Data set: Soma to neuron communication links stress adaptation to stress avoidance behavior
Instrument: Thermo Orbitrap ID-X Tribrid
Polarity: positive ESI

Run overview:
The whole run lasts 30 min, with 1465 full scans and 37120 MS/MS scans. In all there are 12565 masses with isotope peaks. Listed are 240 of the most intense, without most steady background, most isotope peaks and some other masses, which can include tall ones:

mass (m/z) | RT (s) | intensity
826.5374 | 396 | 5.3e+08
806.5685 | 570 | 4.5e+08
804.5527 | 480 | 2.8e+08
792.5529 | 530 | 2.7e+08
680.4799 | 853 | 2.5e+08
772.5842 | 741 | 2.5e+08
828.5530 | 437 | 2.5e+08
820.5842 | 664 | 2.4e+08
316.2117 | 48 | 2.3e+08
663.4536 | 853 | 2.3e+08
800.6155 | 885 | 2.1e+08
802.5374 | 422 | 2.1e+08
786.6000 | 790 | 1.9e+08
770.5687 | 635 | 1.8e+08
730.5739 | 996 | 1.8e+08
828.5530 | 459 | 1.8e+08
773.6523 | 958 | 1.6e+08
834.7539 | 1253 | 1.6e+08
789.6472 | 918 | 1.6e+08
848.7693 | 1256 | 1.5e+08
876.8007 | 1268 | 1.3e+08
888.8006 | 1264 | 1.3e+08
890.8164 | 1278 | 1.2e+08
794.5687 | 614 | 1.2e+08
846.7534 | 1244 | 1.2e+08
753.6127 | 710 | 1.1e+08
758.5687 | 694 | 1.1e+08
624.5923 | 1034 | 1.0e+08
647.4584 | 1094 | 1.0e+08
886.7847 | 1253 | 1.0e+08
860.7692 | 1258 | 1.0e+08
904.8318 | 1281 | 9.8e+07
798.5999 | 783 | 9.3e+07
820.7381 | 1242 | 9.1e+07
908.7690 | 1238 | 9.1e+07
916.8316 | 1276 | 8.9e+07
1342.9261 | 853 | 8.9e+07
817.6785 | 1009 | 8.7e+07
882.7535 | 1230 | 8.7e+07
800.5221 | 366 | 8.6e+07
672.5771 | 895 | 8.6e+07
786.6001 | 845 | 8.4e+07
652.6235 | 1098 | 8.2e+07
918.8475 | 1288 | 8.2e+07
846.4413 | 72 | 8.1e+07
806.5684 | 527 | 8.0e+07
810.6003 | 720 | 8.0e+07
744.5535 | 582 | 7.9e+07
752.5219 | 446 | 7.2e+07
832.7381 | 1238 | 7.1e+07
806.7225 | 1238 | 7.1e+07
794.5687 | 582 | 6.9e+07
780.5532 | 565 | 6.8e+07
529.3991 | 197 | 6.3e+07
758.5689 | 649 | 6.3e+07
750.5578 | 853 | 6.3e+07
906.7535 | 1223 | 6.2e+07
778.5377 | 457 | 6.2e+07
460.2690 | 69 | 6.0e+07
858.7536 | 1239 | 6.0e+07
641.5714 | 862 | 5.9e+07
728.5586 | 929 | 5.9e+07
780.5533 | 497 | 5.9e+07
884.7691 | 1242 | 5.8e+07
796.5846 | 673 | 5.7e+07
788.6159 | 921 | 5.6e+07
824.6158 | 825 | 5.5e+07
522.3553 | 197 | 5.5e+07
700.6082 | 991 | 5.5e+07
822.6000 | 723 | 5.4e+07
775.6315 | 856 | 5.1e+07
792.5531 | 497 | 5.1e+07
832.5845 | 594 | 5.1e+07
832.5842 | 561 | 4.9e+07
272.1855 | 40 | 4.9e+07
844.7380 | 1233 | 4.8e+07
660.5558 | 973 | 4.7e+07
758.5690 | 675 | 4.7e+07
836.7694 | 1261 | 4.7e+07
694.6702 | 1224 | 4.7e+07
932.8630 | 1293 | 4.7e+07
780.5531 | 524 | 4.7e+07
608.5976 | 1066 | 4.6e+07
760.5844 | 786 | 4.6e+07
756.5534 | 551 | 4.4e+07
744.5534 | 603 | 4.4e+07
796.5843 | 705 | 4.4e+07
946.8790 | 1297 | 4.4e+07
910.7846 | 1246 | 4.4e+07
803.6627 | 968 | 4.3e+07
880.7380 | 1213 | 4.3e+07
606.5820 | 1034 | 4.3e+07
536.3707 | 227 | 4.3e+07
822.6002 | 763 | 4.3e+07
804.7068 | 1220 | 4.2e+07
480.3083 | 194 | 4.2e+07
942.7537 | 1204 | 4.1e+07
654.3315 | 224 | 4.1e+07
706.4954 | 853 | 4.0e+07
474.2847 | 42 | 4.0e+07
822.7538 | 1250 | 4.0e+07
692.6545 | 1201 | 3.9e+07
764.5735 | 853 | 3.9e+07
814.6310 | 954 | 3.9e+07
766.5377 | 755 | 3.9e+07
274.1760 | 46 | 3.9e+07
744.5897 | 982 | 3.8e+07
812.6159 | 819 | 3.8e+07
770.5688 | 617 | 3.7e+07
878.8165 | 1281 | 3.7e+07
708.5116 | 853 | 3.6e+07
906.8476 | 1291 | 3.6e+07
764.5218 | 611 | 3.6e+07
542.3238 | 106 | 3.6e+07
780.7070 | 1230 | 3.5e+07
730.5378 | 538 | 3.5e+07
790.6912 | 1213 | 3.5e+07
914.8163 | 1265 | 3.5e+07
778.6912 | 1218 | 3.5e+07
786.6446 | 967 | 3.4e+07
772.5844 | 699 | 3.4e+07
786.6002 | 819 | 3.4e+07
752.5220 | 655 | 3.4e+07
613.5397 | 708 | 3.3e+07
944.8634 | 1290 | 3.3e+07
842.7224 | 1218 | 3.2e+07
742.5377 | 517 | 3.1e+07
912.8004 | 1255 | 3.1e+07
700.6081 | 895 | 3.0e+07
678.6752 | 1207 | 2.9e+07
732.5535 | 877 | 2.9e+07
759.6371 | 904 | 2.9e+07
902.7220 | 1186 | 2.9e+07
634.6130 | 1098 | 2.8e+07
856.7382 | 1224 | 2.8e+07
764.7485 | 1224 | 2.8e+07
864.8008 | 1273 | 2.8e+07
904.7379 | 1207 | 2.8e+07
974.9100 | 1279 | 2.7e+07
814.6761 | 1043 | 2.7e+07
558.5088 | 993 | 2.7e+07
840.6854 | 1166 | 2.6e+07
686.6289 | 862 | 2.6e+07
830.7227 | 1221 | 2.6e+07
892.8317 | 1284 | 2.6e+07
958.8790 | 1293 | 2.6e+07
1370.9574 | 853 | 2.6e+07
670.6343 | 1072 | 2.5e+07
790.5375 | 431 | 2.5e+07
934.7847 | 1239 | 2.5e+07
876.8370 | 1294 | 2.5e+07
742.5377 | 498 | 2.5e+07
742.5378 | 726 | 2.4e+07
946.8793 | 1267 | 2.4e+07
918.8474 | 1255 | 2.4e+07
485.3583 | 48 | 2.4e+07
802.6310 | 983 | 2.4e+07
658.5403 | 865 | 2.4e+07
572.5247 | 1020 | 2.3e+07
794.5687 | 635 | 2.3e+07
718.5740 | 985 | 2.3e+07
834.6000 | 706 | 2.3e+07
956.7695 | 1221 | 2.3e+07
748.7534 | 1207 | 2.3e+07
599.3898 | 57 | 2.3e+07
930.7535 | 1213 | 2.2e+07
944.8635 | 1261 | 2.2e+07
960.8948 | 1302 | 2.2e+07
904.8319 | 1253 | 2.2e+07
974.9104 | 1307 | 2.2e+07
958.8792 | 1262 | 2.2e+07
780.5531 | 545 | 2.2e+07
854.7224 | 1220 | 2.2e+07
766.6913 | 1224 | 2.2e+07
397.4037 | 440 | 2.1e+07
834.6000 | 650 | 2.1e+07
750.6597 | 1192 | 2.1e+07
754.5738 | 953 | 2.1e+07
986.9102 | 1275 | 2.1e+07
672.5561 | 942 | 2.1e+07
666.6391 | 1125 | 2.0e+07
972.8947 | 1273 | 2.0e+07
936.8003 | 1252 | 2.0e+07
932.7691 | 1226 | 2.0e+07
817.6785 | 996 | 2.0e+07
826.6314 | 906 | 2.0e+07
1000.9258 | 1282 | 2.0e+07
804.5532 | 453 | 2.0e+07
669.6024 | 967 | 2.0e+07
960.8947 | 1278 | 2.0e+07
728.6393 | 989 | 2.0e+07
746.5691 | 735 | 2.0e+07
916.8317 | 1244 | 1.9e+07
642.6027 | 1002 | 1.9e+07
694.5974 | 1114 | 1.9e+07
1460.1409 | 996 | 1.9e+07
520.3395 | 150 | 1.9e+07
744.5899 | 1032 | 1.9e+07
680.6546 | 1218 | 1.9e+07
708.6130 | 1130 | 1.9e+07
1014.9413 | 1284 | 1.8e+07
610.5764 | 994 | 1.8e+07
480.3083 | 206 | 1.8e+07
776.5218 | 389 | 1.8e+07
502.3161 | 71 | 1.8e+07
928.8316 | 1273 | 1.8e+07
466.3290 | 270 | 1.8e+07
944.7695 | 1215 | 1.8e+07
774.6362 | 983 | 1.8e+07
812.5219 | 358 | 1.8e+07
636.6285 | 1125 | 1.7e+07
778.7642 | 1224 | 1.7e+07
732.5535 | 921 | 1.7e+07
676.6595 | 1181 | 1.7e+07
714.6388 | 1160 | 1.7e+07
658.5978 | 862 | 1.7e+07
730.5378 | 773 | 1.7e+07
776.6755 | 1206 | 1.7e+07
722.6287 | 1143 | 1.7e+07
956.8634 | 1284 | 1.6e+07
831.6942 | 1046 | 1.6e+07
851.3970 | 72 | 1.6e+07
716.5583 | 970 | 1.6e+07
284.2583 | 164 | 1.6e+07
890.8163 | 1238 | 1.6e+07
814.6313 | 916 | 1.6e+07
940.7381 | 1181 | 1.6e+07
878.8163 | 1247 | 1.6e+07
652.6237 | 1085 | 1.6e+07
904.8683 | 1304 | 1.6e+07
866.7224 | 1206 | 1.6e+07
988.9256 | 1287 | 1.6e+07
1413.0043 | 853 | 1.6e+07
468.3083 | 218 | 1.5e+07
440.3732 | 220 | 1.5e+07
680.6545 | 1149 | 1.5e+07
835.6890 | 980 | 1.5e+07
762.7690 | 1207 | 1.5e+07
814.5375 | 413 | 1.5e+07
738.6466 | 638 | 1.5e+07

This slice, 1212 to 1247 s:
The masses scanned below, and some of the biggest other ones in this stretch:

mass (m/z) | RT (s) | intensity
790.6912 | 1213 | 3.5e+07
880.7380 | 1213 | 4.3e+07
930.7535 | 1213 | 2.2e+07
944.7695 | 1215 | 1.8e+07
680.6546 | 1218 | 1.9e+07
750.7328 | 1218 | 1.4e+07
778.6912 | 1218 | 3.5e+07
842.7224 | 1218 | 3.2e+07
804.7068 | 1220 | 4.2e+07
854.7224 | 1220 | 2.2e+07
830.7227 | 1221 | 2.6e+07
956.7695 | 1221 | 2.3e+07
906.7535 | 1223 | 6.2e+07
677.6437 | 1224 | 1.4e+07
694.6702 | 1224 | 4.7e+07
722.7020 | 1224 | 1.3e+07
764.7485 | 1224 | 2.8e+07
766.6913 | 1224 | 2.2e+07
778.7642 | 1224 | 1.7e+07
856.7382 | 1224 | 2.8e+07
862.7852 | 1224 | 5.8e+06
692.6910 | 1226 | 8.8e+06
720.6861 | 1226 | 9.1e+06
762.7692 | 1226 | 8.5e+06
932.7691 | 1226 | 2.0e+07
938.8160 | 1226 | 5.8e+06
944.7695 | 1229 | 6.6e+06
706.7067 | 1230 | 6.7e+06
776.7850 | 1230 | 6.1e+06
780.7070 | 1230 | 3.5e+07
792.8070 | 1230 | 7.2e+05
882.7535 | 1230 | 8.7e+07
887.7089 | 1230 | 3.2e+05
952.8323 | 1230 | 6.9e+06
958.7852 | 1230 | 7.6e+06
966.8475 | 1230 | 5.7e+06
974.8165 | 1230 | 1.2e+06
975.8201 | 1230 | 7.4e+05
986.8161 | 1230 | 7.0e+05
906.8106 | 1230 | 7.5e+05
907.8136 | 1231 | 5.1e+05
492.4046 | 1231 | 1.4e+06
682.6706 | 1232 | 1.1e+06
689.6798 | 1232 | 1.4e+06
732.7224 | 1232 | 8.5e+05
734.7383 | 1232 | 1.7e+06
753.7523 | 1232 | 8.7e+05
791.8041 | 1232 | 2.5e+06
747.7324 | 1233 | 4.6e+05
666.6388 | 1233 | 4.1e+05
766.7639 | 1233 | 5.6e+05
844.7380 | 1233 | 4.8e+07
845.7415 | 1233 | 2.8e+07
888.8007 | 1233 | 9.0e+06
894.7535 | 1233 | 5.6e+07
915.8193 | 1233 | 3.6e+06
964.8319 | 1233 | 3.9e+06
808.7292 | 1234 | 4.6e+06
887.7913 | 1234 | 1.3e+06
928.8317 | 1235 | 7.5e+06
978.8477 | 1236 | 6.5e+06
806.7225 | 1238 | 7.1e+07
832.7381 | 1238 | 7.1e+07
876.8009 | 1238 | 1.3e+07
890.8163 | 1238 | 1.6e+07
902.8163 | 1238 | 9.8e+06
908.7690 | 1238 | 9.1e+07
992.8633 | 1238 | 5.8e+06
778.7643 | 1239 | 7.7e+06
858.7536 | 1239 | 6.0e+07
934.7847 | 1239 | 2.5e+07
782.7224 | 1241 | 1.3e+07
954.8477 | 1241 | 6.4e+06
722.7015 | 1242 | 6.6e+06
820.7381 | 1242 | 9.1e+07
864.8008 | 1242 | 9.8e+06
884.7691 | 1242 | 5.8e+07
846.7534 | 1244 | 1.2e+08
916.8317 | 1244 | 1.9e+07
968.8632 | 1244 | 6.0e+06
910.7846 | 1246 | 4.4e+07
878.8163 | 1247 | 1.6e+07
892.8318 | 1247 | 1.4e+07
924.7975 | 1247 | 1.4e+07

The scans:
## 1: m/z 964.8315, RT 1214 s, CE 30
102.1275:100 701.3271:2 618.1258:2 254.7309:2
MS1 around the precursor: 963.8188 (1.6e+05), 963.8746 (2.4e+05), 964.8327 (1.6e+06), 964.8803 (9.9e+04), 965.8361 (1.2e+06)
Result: Ion formula probably C62H110NO6+. Estimated probability 0.55.
Peak assignments:
m/z 102.1275 C6H16N+

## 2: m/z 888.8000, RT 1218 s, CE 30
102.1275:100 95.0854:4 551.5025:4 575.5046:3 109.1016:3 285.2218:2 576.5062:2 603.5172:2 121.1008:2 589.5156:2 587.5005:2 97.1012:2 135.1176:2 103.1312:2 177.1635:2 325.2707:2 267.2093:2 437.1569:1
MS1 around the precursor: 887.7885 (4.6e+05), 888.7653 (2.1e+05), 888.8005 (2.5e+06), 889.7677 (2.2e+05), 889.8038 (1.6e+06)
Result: Ion formula probably C56H106NO6+. Estimated probability 0.71.

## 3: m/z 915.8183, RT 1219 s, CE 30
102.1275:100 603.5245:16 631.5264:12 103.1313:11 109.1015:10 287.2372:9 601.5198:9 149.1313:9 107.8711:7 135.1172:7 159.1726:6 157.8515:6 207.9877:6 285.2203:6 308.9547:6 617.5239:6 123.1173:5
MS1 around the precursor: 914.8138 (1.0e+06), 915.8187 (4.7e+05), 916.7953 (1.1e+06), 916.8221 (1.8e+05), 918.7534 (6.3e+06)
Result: The ion is C58H108NO6+. The selected precursor is its M+1 isotope peak. Estimated probability 0.95.

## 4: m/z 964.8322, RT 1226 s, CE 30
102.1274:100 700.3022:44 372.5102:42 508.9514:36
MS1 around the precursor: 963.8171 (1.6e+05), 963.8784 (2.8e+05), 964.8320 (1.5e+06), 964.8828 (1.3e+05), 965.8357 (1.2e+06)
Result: The ion is C62H110NO6+. Much of the strong signal is not assigned to this ion.

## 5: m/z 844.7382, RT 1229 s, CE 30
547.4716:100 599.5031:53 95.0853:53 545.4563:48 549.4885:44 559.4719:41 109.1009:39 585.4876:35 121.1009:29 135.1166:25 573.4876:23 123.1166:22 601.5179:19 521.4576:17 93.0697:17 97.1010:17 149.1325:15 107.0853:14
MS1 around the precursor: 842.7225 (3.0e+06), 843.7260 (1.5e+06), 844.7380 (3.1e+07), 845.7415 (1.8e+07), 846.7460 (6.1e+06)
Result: [M+NH4]+ of TG 50:4, C53H94O6 (rule-based lipid annotation).
Peak assignments:
m/z 93.0697 C7H9+
m/z 95.0853 C7H11+
m/z 97.1010 C7H13+
m/z 107.0853 C8H11+
m/z 109.1009 C8H13+
m/z 121.1009 C9H13+
m/z 123.1166 C9H15+
m/z 135.1166 C10H15+
m/z 149.1325 C11H17+
m/z 545.4563 C35H61O4+
m/z 547.4716 C35H63O4+
m/z 559.4719 C36H63O4+
m/z 573.4876 C37H65O4+
m/z 585.4876 C38H65O4+
m/z 599.5031 C39H67O4+
m/z 601.5179 C39H69O4+

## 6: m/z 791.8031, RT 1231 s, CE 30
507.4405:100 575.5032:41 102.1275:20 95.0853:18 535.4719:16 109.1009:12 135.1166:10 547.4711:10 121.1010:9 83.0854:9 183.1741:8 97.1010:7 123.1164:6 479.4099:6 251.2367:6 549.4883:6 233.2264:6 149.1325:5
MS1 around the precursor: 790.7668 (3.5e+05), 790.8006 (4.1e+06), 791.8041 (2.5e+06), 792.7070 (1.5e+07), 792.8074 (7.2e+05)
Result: Small ions: 149.1325 C11H17+, 135.1166 C10H15+, 123.1164 C9H15+, 121.1010 C9H13+, 109.1009 C8H13+, 102.1275 C6H16N+, 97.1010 C7H13+, 95.0853 C7H11+, 83.0854 C6H11+. Formula: undetermined. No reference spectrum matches.

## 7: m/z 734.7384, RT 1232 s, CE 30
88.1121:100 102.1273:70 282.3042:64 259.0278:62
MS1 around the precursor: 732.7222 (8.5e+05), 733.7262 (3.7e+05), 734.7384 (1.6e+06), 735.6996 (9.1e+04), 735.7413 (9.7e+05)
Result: Ion formula probably C48H96NO3+. Another ion of the same compound would help confirm this. Estimated probability 0.68.
Peak assignments:
m/z 88.1121 C5H14N+
m/z 102.1273 C6H16N+

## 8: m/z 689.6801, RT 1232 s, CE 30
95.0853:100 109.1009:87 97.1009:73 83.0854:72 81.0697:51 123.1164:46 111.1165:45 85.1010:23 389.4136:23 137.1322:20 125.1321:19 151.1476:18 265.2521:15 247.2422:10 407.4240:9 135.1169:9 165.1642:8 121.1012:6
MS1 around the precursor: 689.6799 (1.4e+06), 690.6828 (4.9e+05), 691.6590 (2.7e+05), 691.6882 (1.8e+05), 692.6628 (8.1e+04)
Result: Ion formula probably C46H89O3+.
Peak assignments:
m/z 81.0697 C6H9+
m/z 83.0854 C6H11+
m/z 85.1010 C6H13+
m/z 95.0853 C7H11+
m/z 97.1009 C7H13+
m/z 109.1009 C8H13+
m/z 111.1165 C8H15+
m/z 121.1012 C9H13+
m/z 123.1164 C9H15+
m/z 125.1321 C9H17+
m/z 135.1169 C10H15+
m/z 137.1322 C10H17+
m/z 151.1476 C11H19+
m/z 165.1642 C12H21+
m/z 247.2422 C18H31+
m/z 265.2521 C18H33O+
m/z 389.4136 C28H53+
m/z 407.4240 C28H55O+

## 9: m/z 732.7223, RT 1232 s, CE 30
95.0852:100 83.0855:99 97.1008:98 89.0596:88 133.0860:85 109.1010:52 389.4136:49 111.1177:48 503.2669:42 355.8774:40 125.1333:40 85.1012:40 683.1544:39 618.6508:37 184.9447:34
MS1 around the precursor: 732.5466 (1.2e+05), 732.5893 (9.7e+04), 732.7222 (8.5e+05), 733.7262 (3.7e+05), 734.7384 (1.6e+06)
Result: Ion formula probably C48H94NO3+. Another ion of the same compound would help confirm this. Estimated probability 0.72.
Peak assignments:
m/z 83.0855 C6H11+
m/z 85.1012 C6H13+
m/z 95.0852 C7H11+
m/z 97.1008 C7H13+
m/z 109.1010 C8H13+
m/z 389.4136 C28H53+

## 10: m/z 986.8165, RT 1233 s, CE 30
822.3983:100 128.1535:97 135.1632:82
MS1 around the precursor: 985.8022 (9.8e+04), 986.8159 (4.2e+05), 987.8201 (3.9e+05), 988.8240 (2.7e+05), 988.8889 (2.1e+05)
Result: Ion formula probably C64H108NO6+. Much of the strong signal is not assigned to this ion.

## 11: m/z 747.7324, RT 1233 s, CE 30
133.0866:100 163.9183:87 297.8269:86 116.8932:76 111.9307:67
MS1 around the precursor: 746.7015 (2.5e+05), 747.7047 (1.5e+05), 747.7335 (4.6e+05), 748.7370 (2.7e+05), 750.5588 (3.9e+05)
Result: Ion formula probably C48H95N2O3+. Another ion of the same compound would help confirm this. Much of the strong signal is not assigned to this ion.

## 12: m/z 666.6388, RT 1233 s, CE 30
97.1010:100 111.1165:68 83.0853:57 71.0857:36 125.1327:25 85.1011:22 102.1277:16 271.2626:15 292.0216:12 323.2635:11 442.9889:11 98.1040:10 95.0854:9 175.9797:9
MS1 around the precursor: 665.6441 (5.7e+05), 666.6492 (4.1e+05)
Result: Likely formula C42H80O4 ([M+NH4]+, ion C42H84NO4+). Estimated probability 0.94.
Peak assignments:
m/z 71.0857 C5H11+
m/z 83.0853 C6H11+
m/z 85.1011 C6H13+
m/z 95.0854 C7H11+
m/z 97.1010 C7H13+
m/z 111.1165 C8H15+
m/z 125.1327 C9H17+
m/z 271.2626 C17H35O2+

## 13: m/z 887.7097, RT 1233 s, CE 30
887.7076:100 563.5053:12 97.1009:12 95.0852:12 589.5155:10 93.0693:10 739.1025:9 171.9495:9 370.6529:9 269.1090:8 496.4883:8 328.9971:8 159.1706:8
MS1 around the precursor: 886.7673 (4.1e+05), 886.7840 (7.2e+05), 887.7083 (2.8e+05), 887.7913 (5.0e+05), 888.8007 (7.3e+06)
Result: Ion formula probably C56H96NaO6+. A better scan would help confirm this. The spectrum may be mixed.

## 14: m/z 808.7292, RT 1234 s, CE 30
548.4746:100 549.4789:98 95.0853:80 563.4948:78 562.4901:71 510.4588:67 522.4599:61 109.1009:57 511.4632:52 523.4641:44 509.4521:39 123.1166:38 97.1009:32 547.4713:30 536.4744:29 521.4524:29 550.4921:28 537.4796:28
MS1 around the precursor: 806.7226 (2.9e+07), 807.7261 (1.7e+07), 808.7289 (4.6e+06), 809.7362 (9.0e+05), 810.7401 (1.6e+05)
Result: The ion is C50H96NO6+. The selected precursor is its M+2 isotope peak.

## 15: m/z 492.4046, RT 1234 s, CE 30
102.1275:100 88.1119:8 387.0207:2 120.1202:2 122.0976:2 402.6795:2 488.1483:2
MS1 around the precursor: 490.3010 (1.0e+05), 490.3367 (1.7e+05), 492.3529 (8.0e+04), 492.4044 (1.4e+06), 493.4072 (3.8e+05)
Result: Ion formula probably C30H54NO4+. Estimated probability 0.52.
Peak assignments:
m/z 88.1119 C5H14N+
m/z 102.1275 C6H16N+

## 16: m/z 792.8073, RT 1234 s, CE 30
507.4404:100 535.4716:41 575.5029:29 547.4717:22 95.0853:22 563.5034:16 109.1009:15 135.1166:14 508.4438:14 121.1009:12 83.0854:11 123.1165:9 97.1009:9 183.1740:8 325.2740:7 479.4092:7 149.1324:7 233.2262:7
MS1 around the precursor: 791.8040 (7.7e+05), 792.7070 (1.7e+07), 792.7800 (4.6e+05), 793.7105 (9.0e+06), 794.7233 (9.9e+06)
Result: Small ions: 149.1324 C11H17+, 135.1166 C10H15+, 123.1165 C9H15+, 121.1009 C9H13+, 109.1009 C8H13+, 97.1009 C7H13+, 95.0853 C7H11+, 83.0854 C6H11+. Formula: undetermined. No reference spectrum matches. The spectrum may be mixed.

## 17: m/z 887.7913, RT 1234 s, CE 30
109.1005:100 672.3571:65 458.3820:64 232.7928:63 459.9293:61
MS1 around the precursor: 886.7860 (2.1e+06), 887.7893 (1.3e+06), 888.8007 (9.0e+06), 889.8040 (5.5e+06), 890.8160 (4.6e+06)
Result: Ion formula probably C56H104NO6+. The selected precursor is its M+1 isotope peak.

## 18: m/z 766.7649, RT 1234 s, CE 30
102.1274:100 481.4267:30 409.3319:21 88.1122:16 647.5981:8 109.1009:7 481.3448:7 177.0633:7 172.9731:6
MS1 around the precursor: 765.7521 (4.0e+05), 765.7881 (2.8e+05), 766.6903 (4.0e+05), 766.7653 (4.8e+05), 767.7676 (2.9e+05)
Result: Small ions: 109.1009 C8H13+, 102.1274 C6H16N+, 88.1122 C5H14N+. Formula: undetermined. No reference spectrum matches. The spectrum may be mixed.

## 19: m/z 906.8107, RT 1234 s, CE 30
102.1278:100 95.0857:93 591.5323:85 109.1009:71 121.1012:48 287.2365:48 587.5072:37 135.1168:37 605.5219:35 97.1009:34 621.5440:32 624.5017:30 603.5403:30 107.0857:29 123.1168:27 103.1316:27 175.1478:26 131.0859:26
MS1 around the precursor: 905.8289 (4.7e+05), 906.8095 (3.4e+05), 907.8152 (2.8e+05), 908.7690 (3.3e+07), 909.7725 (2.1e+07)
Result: Small ions: 135.1168 C10H15+, 123.1168 C9H15+, 121.1012 C9H13+, 109.1009 C8H13+, 107.0857 C8H11+, 102.1278 C6H16N+, 97.1009 C7H13+, 95.0857 C7H11+. Formula: undetermined. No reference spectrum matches.

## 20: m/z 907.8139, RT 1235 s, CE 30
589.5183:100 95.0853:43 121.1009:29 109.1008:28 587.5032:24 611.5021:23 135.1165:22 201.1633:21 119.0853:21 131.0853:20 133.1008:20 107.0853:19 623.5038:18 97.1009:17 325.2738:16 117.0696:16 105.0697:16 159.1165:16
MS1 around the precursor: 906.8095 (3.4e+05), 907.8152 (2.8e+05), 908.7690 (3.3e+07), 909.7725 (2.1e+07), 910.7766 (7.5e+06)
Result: Small ions: 159.1165 C12H15+, 135.1165 C10H15+, 133.1008 C10H13+, 131.0853 C10H11+, 121.1009 C9H13+, 119.0853 C9H11+, 117.0696 C9H9+, 109.1008 C8H13+, 107.0853 C8H11+, 105.0697 C8H9+, 97.1009 C7H13+, 95.0853 C7H11+. Formula: undetermined. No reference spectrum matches.

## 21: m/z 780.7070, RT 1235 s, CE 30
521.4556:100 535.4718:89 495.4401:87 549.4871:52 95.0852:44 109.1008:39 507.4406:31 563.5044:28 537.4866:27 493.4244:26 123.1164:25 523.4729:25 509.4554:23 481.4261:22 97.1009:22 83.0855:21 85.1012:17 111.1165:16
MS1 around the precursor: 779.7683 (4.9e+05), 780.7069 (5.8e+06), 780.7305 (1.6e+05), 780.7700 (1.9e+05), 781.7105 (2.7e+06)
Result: The ion is C48H94NO6+. Estimated probability 1.00.
Peak assignments:
m/z 83.0855 C6H11+
m/z 85.1012 C6H13+
m/z 95.0852 C7H11+
m/z 97.1009 C7H13+
m/z 109.1008 C8H13+
m/z 111.1165 C8H15+
m/z 123.1164 C9H15+
m/z 493.4244 C31H57O4+
m/z 495.4401 C31H59O4+
m/z 507.4406 C32H59O4+
m/z 509.4554 C32H61O4+
m/z 521.4556 C33H61O4+
m/z 535.4718 C34H63O4+
m/z 537.4866 C34H65O4+
m/z 549.4871 C35H65O4+

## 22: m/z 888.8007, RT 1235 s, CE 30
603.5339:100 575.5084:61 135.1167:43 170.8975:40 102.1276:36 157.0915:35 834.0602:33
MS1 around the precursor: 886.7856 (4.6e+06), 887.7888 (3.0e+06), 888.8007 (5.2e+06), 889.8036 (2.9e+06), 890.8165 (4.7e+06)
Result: The ion is C56H106NO6+. Estimated probability 0.95. Likely class: Glycerolipids.
Peak assignments:
m/z 135.1167 C10H15+
m/z 603.5339 C39H71O4+

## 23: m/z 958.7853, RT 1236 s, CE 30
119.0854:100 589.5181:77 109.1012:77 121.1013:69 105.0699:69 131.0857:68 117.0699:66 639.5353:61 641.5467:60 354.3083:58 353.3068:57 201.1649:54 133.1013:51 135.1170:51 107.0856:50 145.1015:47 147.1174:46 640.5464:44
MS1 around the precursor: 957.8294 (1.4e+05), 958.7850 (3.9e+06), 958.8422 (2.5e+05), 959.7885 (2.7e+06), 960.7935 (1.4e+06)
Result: The ion is C62H104NO6+. Estimated probability 0.99. Likely class: Glycerolipids.
Peak assignments:
m/z 105.0699 C8H9+
m/z 107.0856 C8H11+
m/z 109.1012 C8H13+
m/z 117.0699 C9H9+
m/z 119.0854 C9H11+
m/z 121.1013 C9H13+
m/z 131.0857 C10H11+
m/z 133.1013 C10H13+
m/z 135.1170 C10H15+
m/z 145.1015 C11H13+
m/z 147.1174 C11H15+
m/z 353.3068 C25H39N+•
m/z 589.5181 C38H69O4+
m/z 639.5353 C45H69NO+•

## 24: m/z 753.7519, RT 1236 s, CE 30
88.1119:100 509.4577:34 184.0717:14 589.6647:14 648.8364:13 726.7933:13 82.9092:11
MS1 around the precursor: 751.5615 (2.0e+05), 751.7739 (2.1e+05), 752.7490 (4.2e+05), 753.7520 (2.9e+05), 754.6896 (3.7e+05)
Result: Ion formula probably C48H98NO4+. The selected precursor is its M+1 isotope peak. Estimated probability 0.70.

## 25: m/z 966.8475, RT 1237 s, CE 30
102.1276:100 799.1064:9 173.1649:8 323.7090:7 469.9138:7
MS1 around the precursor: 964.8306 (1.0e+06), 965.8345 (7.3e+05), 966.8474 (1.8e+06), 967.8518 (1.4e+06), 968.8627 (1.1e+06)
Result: Ion formula probably C62H112NO6+. Estimated probability 0.82.

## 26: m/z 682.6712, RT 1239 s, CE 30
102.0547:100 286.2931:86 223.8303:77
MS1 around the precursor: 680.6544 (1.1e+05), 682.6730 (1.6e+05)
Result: Ion formula probably C43H88NO4+. Much of the strong signal is not assigned to this ion.

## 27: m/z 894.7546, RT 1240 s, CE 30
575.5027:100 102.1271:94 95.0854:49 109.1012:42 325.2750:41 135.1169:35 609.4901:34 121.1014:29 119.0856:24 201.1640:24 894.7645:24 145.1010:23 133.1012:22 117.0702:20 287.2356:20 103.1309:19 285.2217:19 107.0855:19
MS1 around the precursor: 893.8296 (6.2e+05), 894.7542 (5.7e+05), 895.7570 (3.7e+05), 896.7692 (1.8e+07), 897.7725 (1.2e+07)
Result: The ion is C57H100NO6+. Estimated probability 1.00.
Peak assignments:
m/z 95.0854 C7H11+
m/z 107.0855 C8H11+
m/z 109.1012 C8H13+
m/z 117.0702 C9H9+
m/z 119.0856 C9H11+
m/z 121.1014 C9H13+
m/z 133.1012 C10H13+
m/z 135.1169 C10H15+
m/z 145.1010 C11H13+
m/z 201.1640 C15H21+
m/z 287.2356 C20H31O+
m/z 325.2750 C23H35N+•
m/z 575.5027 C37H67O4+

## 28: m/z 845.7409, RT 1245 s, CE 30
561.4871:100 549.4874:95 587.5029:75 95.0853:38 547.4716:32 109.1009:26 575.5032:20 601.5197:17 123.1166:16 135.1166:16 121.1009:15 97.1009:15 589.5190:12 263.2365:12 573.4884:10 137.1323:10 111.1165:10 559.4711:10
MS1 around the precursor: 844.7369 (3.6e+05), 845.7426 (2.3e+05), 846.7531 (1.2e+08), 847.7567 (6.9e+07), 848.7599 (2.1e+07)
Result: Ion formula probably C53H98NO6+.

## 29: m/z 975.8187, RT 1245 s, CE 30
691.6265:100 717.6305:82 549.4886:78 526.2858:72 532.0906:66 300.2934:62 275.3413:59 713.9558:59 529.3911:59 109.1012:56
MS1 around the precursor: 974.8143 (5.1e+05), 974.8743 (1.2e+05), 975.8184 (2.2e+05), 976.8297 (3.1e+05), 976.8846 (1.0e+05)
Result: The ion is C63H108NO6+. The selected precursor is its M+1 isotope peak.

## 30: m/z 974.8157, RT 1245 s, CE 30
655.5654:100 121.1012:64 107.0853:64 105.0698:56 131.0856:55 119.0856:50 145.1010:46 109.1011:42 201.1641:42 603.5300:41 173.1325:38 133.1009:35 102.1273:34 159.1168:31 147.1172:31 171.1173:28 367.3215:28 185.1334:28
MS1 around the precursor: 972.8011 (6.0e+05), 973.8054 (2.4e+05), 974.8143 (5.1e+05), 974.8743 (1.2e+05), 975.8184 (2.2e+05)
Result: The ion is C63H108NO6+. Estimated probability 1.00.
Peak assignments:
m/z 105.0698 C8H9+
m/z 107.0853 C8H11+
m/z 109.1011 C8H13+
m/z 119.0856 C9H11+
m/z 121.1012 C9H13+
m/z 131.0856 C10H11+
m/z 133.1009 C10H13+
m/z 145.1010 C11H13+
m/z 147.1172 C11H15+
m/z 159.1168 C12H15+
m/z 171.1173 C13H15+
m/z 173.1325 C13H17+
m/z 201.1641 C15H21+
m/z 367.3215 C26H41N+•
m/z 655.5654 C43H75O4+

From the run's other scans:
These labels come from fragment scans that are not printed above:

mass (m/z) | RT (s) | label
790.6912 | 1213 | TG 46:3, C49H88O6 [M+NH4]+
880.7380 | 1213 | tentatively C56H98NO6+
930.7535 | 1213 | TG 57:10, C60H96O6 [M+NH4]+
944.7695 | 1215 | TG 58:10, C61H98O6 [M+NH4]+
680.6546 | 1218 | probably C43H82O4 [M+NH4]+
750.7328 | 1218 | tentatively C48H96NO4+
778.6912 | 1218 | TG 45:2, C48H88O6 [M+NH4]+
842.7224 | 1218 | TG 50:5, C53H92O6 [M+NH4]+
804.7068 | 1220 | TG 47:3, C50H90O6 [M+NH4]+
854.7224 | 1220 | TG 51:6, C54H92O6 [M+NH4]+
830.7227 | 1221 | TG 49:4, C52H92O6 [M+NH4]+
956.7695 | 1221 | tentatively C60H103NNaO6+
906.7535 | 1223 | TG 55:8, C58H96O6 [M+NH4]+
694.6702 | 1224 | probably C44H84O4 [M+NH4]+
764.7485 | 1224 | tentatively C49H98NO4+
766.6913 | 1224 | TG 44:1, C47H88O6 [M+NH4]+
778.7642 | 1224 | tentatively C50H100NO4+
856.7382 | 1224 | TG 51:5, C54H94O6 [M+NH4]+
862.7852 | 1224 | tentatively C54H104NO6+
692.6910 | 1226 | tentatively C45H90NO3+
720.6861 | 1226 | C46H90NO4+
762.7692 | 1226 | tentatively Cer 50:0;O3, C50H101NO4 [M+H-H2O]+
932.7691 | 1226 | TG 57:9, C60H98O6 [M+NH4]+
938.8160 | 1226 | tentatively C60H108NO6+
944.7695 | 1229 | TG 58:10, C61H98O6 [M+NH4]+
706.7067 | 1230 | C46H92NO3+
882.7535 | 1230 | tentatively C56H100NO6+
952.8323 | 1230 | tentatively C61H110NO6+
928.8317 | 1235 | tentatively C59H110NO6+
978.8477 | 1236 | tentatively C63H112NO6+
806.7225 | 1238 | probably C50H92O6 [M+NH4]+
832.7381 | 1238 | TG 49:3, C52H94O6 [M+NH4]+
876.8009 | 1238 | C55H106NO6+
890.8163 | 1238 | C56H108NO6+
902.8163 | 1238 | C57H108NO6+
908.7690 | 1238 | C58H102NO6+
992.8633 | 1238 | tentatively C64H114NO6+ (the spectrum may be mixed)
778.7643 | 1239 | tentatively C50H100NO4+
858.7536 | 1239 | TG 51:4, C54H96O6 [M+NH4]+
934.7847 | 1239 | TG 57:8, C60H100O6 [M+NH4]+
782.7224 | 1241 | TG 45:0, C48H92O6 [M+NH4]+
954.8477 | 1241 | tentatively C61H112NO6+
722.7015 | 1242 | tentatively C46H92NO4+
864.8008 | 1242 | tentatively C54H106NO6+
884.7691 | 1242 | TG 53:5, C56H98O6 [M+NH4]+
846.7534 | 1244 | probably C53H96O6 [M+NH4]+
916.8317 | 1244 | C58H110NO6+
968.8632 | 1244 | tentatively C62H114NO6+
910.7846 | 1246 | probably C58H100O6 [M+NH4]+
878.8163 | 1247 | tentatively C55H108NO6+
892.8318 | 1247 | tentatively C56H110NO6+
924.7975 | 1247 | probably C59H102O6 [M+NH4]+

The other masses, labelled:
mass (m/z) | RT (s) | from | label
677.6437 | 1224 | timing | probably [M+H]+ of the molecule that gives 694.6702 (C44H84O4)
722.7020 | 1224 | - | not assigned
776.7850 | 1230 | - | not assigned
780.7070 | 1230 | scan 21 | C48H94NO6+
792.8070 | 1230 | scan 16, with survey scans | probably an isotope peak of 790.8007
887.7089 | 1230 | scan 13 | tentatively C56H96NaO6+ (the spectrum may be mixed)
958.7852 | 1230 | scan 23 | C62H104NO6+
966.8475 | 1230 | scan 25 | tentatively C62H112NO6+
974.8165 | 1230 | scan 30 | C63H108NO6+
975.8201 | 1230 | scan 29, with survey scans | probably an isotope peak of 974.8165
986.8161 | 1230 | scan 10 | tentatively C64H108NO6+ (the spectrum may be mixed)
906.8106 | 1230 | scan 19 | not assigned
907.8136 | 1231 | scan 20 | not assigned
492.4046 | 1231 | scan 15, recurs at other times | tentatively C30H54NO4+ (perhaps background, or a peak's tail)
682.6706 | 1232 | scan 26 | tentatively C43H88NO4+ (the spectrum may be mixed)
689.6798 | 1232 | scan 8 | tentatively C46H89O3+
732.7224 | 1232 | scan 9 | tentatively C48H94NO3+
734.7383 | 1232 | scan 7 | tentatively C48H96NO3+
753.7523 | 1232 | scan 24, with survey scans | probably an isotope peak of 752.7484
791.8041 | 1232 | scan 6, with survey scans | probably an isotope peak of 790.8007
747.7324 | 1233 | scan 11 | tentatively C48H95N2O3+ (the spectrum may be mixed)
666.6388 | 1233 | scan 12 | probably C42H80O4 [M+NH4]+
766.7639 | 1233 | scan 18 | not assigned
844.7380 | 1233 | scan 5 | TG 50:4, C53H94O6 [M+NH4]+
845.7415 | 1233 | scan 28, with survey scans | probably an isotope peak of 844.7380
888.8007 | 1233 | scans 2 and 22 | tentatively C56H106NO6+
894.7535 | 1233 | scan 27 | C57H100NO6+
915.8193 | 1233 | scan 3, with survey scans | probably an isotope peak of 914.8162
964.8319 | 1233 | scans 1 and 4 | tentatively C62H110NO6+
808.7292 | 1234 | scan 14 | perhaps an isotope peak of C50H96NO6+
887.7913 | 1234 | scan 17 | perhaps an isotope peak of C56H104NO6+
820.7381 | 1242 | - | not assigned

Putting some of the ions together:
- At 1224 s, 2 masses probably come from one molecule, C44H84O4: 694.6702 [M+NH4]+ and 677.6437 [M+H]+.